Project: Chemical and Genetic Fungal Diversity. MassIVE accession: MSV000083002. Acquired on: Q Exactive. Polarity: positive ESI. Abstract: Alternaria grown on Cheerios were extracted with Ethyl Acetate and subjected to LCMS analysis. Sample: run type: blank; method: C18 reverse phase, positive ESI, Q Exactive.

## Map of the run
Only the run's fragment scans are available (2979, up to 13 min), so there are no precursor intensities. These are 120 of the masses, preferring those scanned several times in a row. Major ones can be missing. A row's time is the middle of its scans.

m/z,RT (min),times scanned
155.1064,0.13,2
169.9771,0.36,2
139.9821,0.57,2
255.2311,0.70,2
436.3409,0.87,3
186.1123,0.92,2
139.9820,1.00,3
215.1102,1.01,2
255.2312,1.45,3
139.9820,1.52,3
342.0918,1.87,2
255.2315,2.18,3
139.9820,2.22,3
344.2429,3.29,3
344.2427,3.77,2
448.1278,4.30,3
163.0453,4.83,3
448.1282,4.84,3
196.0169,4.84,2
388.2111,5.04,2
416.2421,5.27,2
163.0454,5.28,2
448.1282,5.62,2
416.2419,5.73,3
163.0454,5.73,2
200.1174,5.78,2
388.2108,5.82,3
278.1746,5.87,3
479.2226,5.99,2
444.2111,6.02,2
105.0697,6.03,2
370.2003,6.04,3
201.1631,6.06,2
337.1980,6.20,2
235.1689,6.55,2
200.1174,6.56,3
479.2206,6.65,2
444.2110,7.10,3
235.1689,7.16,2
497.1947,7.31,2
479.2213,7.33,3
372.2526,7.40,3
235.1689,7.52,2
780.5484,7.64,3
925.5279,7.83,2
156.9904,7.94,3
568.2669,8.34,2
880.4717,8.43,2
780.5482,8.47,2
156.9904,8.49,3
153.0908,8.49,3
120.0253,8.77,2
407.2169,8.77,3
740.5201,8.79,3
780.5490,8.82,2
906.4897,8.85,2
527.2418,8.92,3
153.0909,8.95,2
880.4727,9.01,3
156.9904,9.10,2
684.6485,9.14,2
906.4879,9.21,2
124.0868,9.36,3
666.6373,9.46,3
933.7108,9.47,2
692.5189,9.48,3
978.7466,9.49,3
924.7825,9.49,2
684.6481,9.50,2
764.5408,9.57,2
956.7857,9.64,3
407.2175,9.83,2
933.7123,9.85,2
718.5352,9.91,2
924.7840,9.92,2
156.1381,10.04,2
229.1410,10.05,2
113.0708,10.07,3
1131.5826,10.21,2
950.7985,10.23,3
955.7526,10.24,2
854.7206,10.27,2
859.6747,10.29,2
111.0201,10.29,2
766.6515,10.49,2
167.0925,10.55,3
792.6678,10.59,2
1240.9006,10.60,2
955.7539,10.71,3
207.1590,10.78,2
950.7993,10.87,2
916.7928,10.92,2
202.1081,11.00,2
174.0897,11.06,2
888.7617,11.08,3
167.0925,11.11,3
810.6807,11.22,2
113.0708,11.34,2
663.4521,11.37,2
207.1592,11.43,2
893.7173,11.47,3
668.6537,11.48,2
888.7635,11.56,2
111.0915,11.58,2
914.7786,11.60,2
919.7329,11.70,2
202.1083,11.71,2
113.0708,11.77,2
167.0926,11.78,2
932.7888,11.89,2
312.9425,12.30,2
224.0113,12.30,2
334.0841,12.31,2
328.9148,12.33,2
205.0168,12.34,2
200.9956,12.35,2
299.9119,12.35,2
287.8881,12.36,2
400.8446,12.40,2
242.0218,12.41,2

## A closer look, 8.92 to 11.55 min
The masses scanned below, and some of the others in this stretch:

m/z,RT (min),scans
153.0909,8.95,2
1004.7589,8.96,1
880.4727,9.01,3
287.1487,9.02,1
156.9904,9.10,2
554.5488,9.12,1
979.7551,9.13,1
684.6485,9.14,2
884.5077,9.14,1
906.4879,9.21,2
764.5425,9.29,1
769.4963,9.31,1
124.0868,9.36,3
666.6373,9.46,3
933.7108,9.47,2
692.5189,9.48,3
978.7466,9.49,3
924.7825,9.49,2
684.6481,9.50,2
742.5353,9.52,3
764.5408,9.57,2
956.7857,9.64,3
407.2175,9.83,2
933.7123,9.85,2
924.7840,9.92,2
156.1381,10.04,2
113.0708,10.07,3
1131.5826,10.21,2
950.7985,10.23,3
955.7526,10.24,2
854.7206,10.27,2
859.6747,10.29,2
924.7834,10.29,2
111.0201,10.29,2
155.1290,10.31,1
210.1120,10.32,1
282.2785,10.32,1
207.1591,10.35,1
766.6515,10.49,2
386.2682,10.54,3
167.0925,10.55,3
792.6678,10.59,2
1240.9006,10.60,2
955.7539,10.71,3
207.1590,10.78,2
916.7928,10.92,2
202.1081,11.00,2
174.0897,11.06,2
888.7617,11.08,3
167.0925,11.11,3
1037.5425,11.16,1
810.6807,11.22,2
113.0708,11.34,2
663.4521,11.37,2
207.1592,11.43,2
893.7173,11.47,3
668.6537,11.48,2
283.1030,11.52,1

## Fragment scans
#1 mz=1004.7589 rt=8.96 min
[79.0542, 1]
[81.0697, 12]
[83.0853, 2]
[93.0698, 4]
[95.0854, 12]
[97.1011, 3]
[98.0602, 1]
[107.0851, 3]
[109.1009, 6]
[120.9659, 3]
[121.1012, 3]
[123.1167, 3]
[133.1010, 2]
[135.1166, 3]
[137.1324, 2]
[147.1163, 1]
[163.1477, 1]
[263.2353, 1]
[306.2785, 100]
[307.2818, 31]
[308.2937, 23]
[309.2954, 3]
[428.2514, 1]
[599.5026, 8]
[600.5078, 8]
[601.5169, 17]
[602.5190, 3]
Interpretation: By mass alone: 109.1009 C8H13+, 95.0854 C7H11+, 81.0697 C6H9+. Formula: undetermined. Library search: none.

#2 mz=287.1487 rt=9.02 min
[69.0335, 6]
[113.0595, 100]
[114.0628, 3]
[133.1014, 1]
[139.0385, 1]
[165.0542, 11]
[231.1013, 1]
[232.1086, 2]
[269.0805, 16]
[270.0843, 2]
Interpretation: [M+H]+ of C14H22O6; best candidate, uncertain: C=C(C)C(=O)OCCOCCOCCOC(=O)C(=C)C. Confidence 0.69. Class: Carboxylic acids and derivatives.
Fragment ions:
m/z 69.0335 C4H5O+
m/z 113.0595 C6H9O2+
Ranked candidates for C14H22O6 [M+H]+:
C=C(C)C(=O)OCCOCCOCCOC(=O)C(=C)C (0.69)
other (0.31)

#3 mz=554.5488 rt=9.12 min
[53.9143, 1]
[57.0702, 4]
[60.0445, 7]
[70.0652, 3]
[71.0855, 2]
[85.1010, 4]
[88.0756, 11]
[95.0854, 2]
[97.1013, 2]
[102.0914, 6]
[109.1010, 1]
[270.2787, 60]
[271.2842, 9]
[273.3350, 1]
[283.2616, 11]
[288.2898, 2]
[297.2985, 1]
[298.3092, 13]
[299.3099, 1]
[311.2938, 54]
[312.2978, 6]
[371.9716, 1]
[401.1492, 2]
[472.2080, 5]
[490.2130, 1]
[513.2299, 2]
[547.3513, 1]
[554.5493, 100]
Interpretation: Ion formula C35H72NO3+; adduct and structure open. Confidence 0.99.
Fragment ions:
m/z 57.0702 C4H9+
m/z 85.1010 C6H13+
m/z 270.2787 C17H36NO+
m/z 283.2616 C18H35O2+
m/z 298.3092 C19H40NO+
m/z 311.2938 C20H39O2+
m/z 554.5493 C35H72NO3+ precursor

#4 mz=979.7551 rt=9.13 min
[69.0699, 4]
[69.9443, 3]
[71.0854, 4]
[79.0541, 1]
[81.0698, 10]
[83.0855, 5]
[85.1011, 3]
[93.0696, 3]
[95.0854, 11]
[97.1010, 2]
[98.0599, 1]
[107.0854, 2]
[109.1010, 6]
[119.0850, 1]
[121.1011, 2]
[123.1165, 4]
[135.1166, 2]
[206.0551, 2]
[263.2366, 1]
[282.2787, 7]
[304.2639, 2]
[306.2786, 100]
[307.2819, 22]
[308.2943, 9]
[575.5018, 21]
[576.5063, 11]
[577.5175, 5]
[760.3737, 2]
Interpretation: Best ion formula, uncertain: C57H105NO9P+. The selected precursor is its M+1 isotope peak. Confidence 0.66.

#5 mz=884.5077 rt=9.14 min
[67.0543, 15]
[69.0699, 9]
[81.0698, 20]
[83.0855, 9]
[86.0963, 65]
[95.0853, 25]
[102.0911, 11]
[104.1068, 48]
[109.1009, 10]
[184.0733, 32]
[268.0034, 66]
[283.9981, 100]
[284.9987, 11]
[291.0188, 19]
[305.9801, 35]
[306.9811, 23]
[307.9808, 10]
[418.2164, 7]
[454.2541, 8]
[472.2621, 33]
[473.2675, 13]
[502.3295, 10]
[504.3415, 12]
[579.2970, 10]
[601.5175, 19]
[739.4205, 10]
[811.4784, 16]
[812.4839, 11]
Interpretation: By mass alone: 109.1009 C8H13+, 104.1068 C5H14NO+, 102.0911 C5H12NO+, 95.0853 C7H11+, 86.0963 C5H12N+, 83.0855 C6H11+, 81.0698 C6H9+, 69.0699 C5H9+, 67.0543 C5H7+. Commonly read as 104.1068 (choline), though other structures fit. Formula: undetermined. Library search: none.

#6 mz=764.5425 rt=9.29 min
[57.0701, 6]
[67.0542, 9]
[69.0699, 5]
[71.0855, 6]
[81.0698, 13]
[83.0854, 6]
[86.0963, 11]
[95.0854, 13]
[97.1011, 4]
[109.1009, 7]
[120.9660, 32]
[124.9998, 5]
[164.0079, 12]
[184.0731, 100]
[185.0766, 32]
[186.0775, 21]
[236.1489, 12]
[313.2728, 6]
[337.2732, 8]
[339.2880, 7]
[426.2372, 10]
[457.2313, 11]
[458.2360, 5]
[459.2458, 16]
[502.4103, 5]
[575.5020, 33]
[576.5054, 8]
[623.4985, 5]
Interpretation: Ion formula C40H79NO10P+; adduct and structure open. Confidence 0.94. Class: Glycerophospholipids. This ion alone may not settle the call.
Fragment ions:
m/z 57.0701 C4H9+
m/z 67.0542 C5H7+
m/z 69.0699 C5H9+
m/z 71.0855 C5H11+
m/z 81.0698 C6H9+
m/z 83.0854 C6H11+
m/z 95.0854 C7H11+
m/z 97.1011 C7H13+
m/z 109.1009 C8H13+
m/z 124.9998 C2H6O4P+
m/z 184.0731 C5H15NO4P+
m/z 236.1489 C10H22NO5+
m/z 313.2728 C19H37O3+
m/z 337.2732 C21H37O3+
m/z 339.2880 C21H39O3+
m/z 502.4103 C28H56NO6+
m/z 575.5020 C37H67O4+
m/z 623.4985 C34H72O7P+

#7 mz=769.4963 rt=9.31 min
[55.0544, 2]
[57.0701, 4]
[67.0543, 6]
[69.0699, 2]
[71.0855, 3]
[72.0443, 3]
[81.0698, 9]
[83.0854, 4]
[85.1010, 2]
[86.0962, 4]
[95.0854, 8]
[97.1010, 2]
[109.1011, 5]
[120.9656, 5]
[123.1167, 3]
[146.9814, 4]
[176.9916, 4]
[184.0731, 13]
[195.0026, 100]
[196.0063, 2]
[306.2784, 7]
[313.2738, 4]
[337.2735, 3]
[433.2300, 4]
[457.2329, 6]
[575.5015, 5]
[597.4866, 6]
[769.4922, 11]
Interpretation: Likely formula C40H75O10P ([M+Na]+, ion C40H75NaO10P+). Confidence 0.94. Class: Glycerophospholipids.
Fragment ions:
m/z 67.0543 C5H7+
m/z 81.0698 C6H9+
m/z 95.0854 C7H11+
m/z 109.1011 C8H13+
m/z 176.9916 C3H7NaO5P+
m/z 195.0026 C3H9NaO6P+
m/z 313.2738 C19H37O3+
m/z 769.4922 C40H75NaO10P+ precursor

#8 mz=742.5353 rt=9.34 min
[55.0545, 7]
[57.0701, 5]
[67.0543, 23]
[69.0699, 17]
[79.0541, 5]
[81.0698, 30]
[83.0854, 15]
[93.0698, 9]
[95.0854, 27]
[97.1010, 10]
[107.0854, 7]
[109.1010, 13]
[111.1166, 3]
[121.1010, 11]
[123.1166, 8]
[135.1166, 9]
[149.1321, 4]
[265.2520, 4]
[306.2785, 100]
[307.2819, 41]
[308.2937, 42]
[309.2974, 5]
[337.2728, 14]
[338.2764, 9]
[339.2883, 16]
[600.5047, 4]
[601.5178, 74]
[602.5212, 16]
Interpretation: PE 36:3, C41H76NO8P, [M+H]+; phosphatidylethanolamine by its class-specific fragments. Only the total of carbons and double bonds is known.
Fragment ions:
m/z 55.0545 C4H7+
m/z 57.0701 C4H9+
m/z 67.0543 C5H7+
m/z 69.0699 C5H9+
m/z 79.0541 C6H7+
m/z 81.0698 C6H9+
m/z 83.0854 C6H11+
m/z 93.0698 C7H9+
m/z 95.0854 C7H11+
m/z 97.1010 C7H13+
m/z 107.0854 C8H11+
m/z 109.1010 C8H13+
m/z 121.1010 C9H13+
m/z 123.1166 C9H15+
m/z 135.1166 C10H15+
m/z 265.2520 C18H33O+
m/z 306.2785 C20H36NO+
m/z 308.2937 C20H38NO+
m/z 337.2728 C21H37O3+
m/z 339.2883 C21H39O3+
m/z 601.5178 C39H69O4+

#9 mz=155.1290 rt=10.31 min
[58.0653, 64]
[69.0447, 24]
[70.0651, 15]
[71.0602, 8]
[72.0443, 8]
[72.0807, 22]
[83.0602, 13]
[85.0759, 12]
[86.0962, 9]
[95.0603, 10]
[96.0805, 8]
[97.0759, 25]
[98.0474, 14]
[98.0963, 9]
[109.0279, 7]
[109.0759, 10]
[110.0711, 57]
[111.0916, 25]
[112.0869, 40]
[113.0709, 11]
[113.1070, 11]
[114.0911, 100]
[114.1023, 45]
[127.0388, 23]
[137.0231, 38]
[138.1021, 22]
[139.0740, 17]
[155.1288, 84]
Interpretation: Ion formula C7H15N4+; adduct and structure open. Confidence 0.99.
Fragment ions:
m/z 58.0653 C3H8N+ (C4H7N3 lost)
m/z 69.0447 C3H5N2+ (C4H10N2 lost)
m/z 70.0651 C4H8N+ (C3H7N3 lost)
m/z 71.0602 C3H7N2+ (C4H8N2 lost)
m/z 72.0807 C4H10N+ (C3H5N3 lost)
m/z 83.0602 C4H7N2+ (C3H8N2 lost)
m/z 85.0759 C4H9N2+ (C3H6N2 lost)
m/z 86.0962 C5H12N+ (C2H3N3 lost)
m/z 95.0603 C5H7N2+ (C2H8N2 lost)
m/z 96.0805 C6H10N+ (CH5N3 lost)
m/z 97.0759 C5H9N2+ (C2H6N2 lost)
m/z 98.0963 C6H12N+ (CH3N3 lost)
m/z 109.0759 C6H9N2+ (CH6N2 lost)
m/z 110.0711 C5H8N3+ (C2H7N lost)
m/z 111.0916 C6H11N2+ (CH4N2 lost)
m/z 112.0869 C5H10N3+ (C2H5N lost)
m/z 113.1070 C6H13N2+ (CH2N2 lost)
m/z 114.1023 C5H12N3+ (C2H3N lost)
m/z 138.1021 C7H12N3+ (NH3 lost)
m/z 155.1288 C7H15N4+ precursor

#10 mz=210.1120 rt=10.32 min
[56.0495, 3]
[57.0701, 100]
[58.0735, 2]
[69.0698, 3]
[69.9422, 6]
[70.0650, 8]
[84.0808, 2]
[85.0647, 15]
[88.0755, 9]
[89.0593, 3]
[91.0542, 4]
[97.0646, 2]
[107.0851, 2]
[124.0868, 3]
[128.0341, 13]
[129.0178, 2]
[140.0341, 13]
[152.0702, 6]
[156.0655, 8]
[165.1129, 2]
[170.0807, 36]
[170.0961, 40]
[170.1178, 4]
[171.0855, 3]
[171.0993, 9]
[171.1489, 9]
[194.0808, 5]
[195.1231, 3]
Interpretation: Best ion formula, uncertain: C11H16NO3+. Confidence 0.64.
Fragment ions:
m/z 57.0701 C4H9+
m/z 70.0650 C4H8N+
m/z 85.0647 C5H9O+
m/z 88.0755 C4H10NO+
m/z 128.0341 C5H6NO3+ (C6H10 lost)
m/z 140.0341 C6H6NO3+ (C5H10 lost)
m/z 152.0702 C8H10NO2+ (C3H6O lost)
m/z 156.0655 C7H10NO3+ (C4H6 lost)
m/z 170.0807 C8H12NO3+ (C3H4 lost)
m/z 194.0808 C10H12NO3+ (CH4 lost)

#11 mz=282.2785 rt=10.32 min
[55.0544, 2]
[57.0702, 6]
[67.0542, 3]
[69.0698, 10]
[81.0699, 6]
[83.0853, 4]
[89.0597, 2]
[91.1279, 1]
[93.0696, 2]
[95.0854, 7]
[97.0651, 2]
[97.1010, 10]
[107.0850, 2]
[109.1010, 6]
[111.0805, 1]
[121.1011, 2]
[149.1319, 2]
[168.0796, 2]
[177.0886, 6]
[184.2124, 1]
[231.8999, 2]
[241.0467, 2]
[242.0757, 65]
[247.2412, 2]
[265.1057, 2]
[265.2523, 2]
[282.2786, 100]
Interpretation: Ion formula C18H36NO+; adduct and structure open.

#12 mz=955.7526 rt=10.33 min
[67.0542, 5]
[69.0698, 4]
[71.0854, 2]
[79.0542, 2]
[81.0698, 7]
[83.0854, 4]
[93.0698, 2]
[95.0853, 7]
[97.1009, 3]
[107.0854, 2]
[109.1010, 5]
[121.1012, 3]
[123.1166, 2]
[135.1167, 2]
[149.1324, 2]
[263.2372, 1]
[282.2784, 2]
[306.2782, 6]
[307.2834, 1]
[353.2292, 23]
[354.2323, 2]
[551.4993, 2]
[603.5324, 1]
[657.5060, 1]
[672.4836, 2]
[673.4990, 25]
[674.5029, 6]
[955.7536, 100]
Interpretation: Best ion formula, uncertain: C57H104NaO9+.
Fragment ions:
m/z 67.0542 C5H7+
m/z 69.0698 C5H9+
m/z 71.0854 C5H11+
m/z 79.0542 C6H7+
m/z 81.0698 C6H9+
m/z 83.0854 C6H11+
m/z 93.0698 C7H9+
m/z 95.0853 C7H11+
m/z 97.1009 C7H13+
m/z 107.0854 C8H11+
m/z 109.1010 C8H13+
m/z 121.1012 C9H13+
m/z 123.1166 C9H15+
m/z 135.1167 C10H15+
m/z 149.1324 C11H17+
m/z 263.2372 C18H31O+
m/z 353.2292 C18H34NaO5+
m/z 551.4993 C33H68NaO4+
m/z 673.4990 C39H70NaO7+
m/z 955.7536 C57H104NaO9+ precursor

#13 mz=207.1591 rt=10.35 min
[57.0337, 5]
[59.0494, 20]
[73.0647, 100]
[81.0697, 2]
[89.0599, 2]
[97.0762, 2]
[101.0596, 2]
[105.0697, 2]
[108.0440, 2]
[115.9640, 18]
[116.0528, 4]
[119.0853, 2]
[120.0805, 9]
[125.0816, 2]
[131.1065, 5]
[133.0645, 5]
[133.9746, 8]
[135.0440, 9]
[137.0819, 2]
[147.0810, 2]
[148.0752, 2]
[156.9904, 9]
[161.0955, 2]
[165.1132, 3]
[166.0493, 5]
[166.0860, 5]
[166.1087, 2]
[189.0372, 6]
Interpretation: Likely formula C10H22O4 ([M+H]+, ion C10H23O4+). Confidence 0.85. Class: Organooxygen compounds.
Fragment ions:
m/z 57.0337 C3H5O+
m/z 59.0494 C3H7O+
m/z 73.0647 C4H9O+
m/z 131.1065 C7H15O2+ (C3H8O2 lost)

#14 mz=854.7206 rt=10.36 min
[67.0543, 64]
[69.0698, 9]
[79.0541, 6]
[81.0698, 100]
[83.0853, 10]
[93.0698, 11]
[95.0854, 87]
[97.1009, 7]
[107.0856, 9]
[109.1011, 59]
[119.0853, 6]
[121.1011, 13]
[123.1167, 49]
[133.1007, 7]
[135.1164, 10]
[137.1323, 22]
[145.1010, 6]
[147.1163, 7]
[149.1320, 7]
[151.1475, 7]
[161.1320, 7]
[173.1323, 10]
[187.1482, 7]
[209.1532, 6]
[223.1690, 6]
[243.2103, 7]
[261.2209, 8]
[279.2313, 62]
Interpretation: Likely formula C54H92O6 ([M+NH4]+, ion C54H96NO6+). Confidence 0.88. Class: Glycerolipids. A better scan would help confirm this.
Fragment ions:
m/z 67.0543 C5H7+
m/z 69.0698 C5H9+
m/z 79.0541 C6H7+
m/z 81.0698 C6H9+
m/z 83.0853 C6H11+
m/z 93.0698 C7H9+
m/z 95.0854 C7H11+
m/z 97.1009 C7H13+
m/z 107.0856 C8H11+
m/z 109.1011 C8H13+
m/z 119.0853 C9H11+
m/z 121.1011 C9H13+
m/z 123.1167 C9H15+
m/z 133.1007 C10H13+
m/z 135.1164 C10H15+
m/z 137.1323 C10H17+
m/z 145.1010 C11H13+
m/z 147.1163 C11H15+
m/z 149.1320 C11H17+
m/z 151.1475 C11H19+
m/z 161.1320 C12H17+
m/z 173.1323 C13H17+
m/z 187.1482 C14H19+
m/z 209.1532 C13H21O2+
m/z 223.1690 C14H23O2+
m/z 243.2103 C18H27+
m/z 261.2209 C18H29O+
m/z 279.2313 C18H31O2+

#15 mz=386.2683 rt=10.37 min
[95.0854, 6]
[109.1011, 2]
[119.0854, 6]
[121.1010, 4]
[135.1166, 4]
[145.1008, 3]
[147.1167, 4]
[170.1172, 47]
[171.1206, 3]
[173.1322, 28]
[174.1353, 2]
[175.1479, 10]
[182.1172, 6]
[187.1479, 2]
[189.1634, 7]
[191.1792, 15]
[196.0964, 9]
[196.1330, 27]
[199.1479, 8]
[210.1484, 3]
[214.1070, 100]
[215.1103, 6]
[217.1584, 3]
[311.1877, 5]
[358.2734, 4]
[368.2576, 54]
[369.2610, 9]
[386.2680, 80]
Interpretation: Likely formula C24H35NO3 ([M+H]+, ion C24H36NO3+). Confidence 0.92.
Fragment ions:
m/z 95.0854 C7H11+
m/z 119.0854 C9H11+
m/z 170.1172 C9H16NO2+
m/z 173.1322 C13H17+
m/z 175.1479 C13H19+
m/z 182.1172 C10H16NO2+
m/z 189.1634 C14H21+
m/z 191.1792 C14H23+
m/z 196.0964 C10H14NO3+
m/z 196.1330 C11H18NO2+
m/z 199.1479 C15H19+
m/z 358.2734 C23H36NO2+ (CO lost)
m/z 368.2576 C24H34NO2+ (H2O lost)
m/z 386.2680 C24H36NO3+ precursor

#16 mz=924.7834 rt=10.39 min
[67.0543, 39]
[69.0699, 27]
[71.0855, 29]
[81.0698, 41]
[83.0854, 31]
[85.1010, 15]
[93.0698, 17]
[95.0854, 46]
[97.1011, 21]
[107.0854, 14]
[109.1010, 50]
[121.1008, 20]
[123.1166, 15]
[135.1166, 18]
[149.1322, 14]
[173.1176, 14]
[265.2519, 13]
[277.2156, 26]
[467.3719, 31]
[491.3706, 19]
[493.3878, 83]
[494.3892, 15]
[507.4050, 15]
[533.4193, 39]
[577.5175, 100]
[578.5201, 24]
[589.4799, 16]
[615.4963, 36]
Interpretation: By mass alone: 173.1176 C9H17O3+, 149.1322 C11H17+, 135.1166 C10H15+, 123.1166 C9H15+, 121.1008 C9H13+, 109.1010 C8H13+, 107.0854 C8H11+, 97.1011 C7H13+, 95.0854 C7H11+, 93.0698 C7H9+, 85.1010 C6H13+, 83.0854 C6H11+, 81.0698 C6H9+, 71.0855 C5H11+, 69.0699 C5H9+, 67.0543 C5H7+. Formula: undetermined. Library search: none.

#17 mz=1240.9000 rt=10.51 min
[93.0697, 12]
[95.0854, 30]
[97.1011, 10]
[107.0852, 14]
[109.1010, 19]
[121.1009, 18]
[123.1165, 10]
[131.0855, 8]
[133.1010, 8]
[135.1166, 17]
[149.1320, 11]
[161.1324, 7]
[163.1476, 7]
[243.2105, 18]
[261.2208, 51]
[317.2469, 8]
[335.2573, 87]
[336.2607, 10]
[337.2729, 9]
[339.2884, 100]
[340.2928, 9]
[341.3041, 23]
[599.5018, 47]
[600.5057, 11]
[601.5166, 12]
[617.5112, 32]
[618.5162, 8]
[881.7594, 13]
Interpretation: By mass alone: 163.1476 C12H19+, 161.1324 C12H17+, 149.1320 C11H17+, 135.1166 C10H15+, 133.1010 C10H13+, 131.0855 C10H11+, 123.1165 C9H15+, 121.1009 C9H13+, 109.1010 C8H13+, 107.0852 C8H11+, 97.1011 C7H13+, 95.0854 C7H11+, 93.0697 C7H9+. Formula: undetermined. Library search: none.

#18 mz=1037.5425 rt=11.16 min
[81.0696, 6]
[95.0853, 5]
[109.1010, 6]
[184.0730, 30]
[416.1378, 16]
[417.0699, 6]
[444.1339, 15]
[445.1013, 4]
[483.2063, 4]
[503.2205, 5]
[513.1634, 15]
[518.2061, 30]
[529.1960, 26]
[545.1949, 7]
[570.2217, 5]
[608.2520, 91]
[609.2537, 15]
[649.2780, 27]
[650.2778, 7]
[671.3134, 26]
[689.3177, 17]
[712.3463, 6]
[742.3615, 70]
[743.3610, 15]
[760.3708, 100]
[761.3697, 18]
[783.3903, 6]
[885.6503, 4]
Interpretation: By mass alone: 109.1010 C8H13+, 81.0696 C6H9+. Formula: undetermined. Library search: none.

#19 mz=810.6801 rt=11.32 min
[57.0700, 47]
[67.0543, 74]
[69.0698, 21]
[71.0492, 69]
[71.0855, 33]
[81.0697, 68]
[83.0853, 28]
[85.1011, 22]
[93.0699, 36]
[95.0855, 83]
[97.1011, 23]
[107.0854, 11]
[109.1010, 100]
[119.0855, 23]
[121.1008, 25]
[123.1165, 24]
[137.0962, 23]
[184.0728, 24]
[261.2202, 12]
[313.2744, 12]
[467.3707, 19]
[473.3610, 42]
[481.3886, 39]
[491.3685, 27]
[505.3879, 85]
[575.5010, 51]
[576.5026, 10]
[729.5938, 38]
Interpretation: By mass alone: 137.0962 C9H13O+, 123.1165 C9H15+, 121.1008 C9H13+, 119.0855 C9H11+, 109.1010 C8H13+, 107.0854 C8H11+, 97.1011 C7H13+, 95.0855 C7H11+, 93.0699 C7H9+, 85.1011 C6H13+, 83.0853 C6H11+, 81.0697 C6H9+, 71.0855 C5H11+, 71.0492 C4H7O+, 69.0698 C5H9+, 67.0543 C5H7+, 57.0700 C4H9+. Formula: undetermined. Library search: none.

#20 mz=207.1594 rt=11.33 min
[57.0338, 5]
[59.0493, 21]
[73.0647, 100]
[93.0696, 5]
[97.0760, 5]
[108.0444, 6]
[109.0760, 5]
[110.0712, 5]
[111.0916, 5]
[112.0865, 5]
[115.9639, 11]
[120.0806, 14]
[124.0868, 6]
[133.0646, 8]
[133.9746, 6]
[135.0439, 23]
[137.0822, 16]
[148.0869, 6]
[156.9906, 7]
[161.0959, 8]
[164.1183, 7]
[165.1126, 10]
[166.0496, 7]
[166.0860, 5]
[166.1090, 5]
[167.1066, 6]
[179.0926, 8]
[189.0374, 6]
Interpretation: By mass alone: 164.1183 C9H14N3+, 148.0869 C8H10N3+, 137.0822 C6H9N4+, 124.0868 C6H10N3+, 120.0806 C8H10N+, 111.0916 C6H11N2+, 97.0760 C5H9N2+, 73.0647 C4H9O+, 59.0493 C3H7O+. Ranked ion formulas (unconfirmed): C10H23O4+, score 0.10. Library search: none.

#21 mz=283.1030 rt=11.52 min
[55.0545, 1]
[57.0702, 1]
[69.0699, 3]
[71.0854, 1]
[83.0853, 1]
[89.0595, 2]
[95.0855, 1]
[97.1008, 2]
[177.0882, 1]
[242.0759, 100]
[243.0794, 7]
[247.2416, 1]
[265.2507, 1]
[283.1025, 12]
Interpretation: Best formula C11H14N4O5 as [M+H]+; not identified further.
Fragment ions:
m/z 242.0759 C9H12N3O5+ (C2H3N lost)
m/z 283.1025 C11H15N4O5+ precursor

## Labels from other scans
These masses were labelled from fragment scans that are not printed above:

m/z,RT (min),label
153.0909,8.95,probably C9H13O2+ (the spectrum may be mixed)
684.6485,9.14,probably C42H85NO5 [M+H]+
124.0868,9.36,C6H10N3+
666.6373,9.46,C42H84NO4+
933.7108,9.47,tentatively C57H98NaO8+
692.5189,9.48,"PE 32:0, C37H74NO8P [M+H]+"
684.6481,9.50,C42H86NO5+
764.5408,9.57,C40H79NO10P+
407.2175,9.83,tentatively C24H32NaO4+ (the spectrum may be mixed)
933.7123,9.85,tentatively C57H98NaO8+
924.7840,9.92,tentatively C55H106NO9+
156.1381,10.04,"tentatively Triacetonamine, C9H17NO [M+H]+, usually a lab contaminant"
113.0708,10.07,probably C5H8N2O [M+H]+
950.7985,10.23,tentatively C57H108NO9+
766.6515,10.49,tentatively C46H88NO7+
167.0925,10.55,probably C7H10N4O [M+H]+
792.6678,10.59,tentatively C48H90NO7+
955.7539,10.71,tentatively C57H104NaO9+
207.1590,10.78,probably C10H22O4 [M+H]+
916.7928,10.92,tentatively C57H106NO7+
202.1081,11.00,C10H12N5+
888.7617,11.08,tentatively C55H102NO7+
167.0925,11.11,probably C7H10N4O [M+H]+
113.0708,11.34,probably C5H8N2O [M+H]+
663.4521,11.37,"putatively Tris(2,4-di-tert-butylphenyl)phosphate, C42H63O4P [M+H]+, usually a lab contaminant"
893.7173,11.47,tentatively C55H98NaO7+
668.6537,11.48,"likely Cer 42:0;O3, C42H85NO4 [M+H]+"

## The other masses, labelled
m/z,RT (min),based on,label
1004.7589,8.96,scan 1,unlabelled
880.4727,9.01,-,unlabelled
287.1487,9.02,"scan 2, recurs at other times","tentatively C=C(C)C(=O)OCCOCCOCCOC(=O)C(=C)C, C14H22O6 [M+H]+, usually a lab contaminant (perhaps background, or a peak's tail)"
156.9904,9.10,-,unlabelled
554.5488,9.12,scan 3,C35H72NO3+
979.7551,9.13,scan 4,perhaps an isotope peak of C57H105NO9P+
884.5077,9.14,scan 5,unlabelled
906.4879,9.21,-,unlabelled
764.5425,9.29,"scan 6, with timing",probably [M+NH4]+ of the molecule that gives 769.4963 (C40H75O10P)
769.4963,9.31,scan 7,probably C40H75O10P [M+Na]+
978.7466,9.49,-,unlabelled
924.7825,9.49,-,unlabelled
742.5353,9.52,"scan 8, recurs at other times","PE 36:3, C41H76NO8P [M+H]+ (perhaps background, or a peak's tail)"
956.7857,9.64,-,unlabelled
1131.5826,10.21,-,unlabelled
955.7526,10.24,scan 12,tentatively C57H104NaO9+
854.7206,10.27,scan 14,probably C54H92O6 [M+NH4]+
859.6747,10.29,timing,probably [M+Na]+ of the molecule that gives 854.7206 (C54H92O6)
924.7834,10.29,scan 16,unlabelled
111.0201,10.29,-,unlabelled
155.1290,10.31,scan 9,C7H15N4+
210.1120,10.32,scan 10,tentatively C11H16NO3+
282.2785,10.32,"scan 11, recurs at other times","probably C18H36NO+ (perhaps background, or a peak's tail)"
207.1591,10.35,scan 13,probably C10H22O4 [M+H]+
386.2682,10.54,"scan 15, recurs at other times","probably C24H35NO3 [M+H]+ (perhaps background, or a peak's tail)"
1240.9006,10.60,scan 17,unlabelled
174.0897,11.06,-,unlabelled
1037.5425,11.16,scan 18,unlabelled
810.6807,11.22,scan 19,unlabelled
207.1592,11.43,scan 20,unlabelled
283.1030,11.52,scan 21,probably C11H14N4O5 [M+H]+

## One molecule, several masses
- At 9.31 min, 2 masses probably come from one molecule, C40H75O10P: 769.4963 [M+Na]+ and 764.5425 [M+NH4]+.
- At 10.27 min, 2 masses probably come from one molecule, C54H92O6: 854.7206 [M+NH4]+ and 859.6747 [M+Na]+.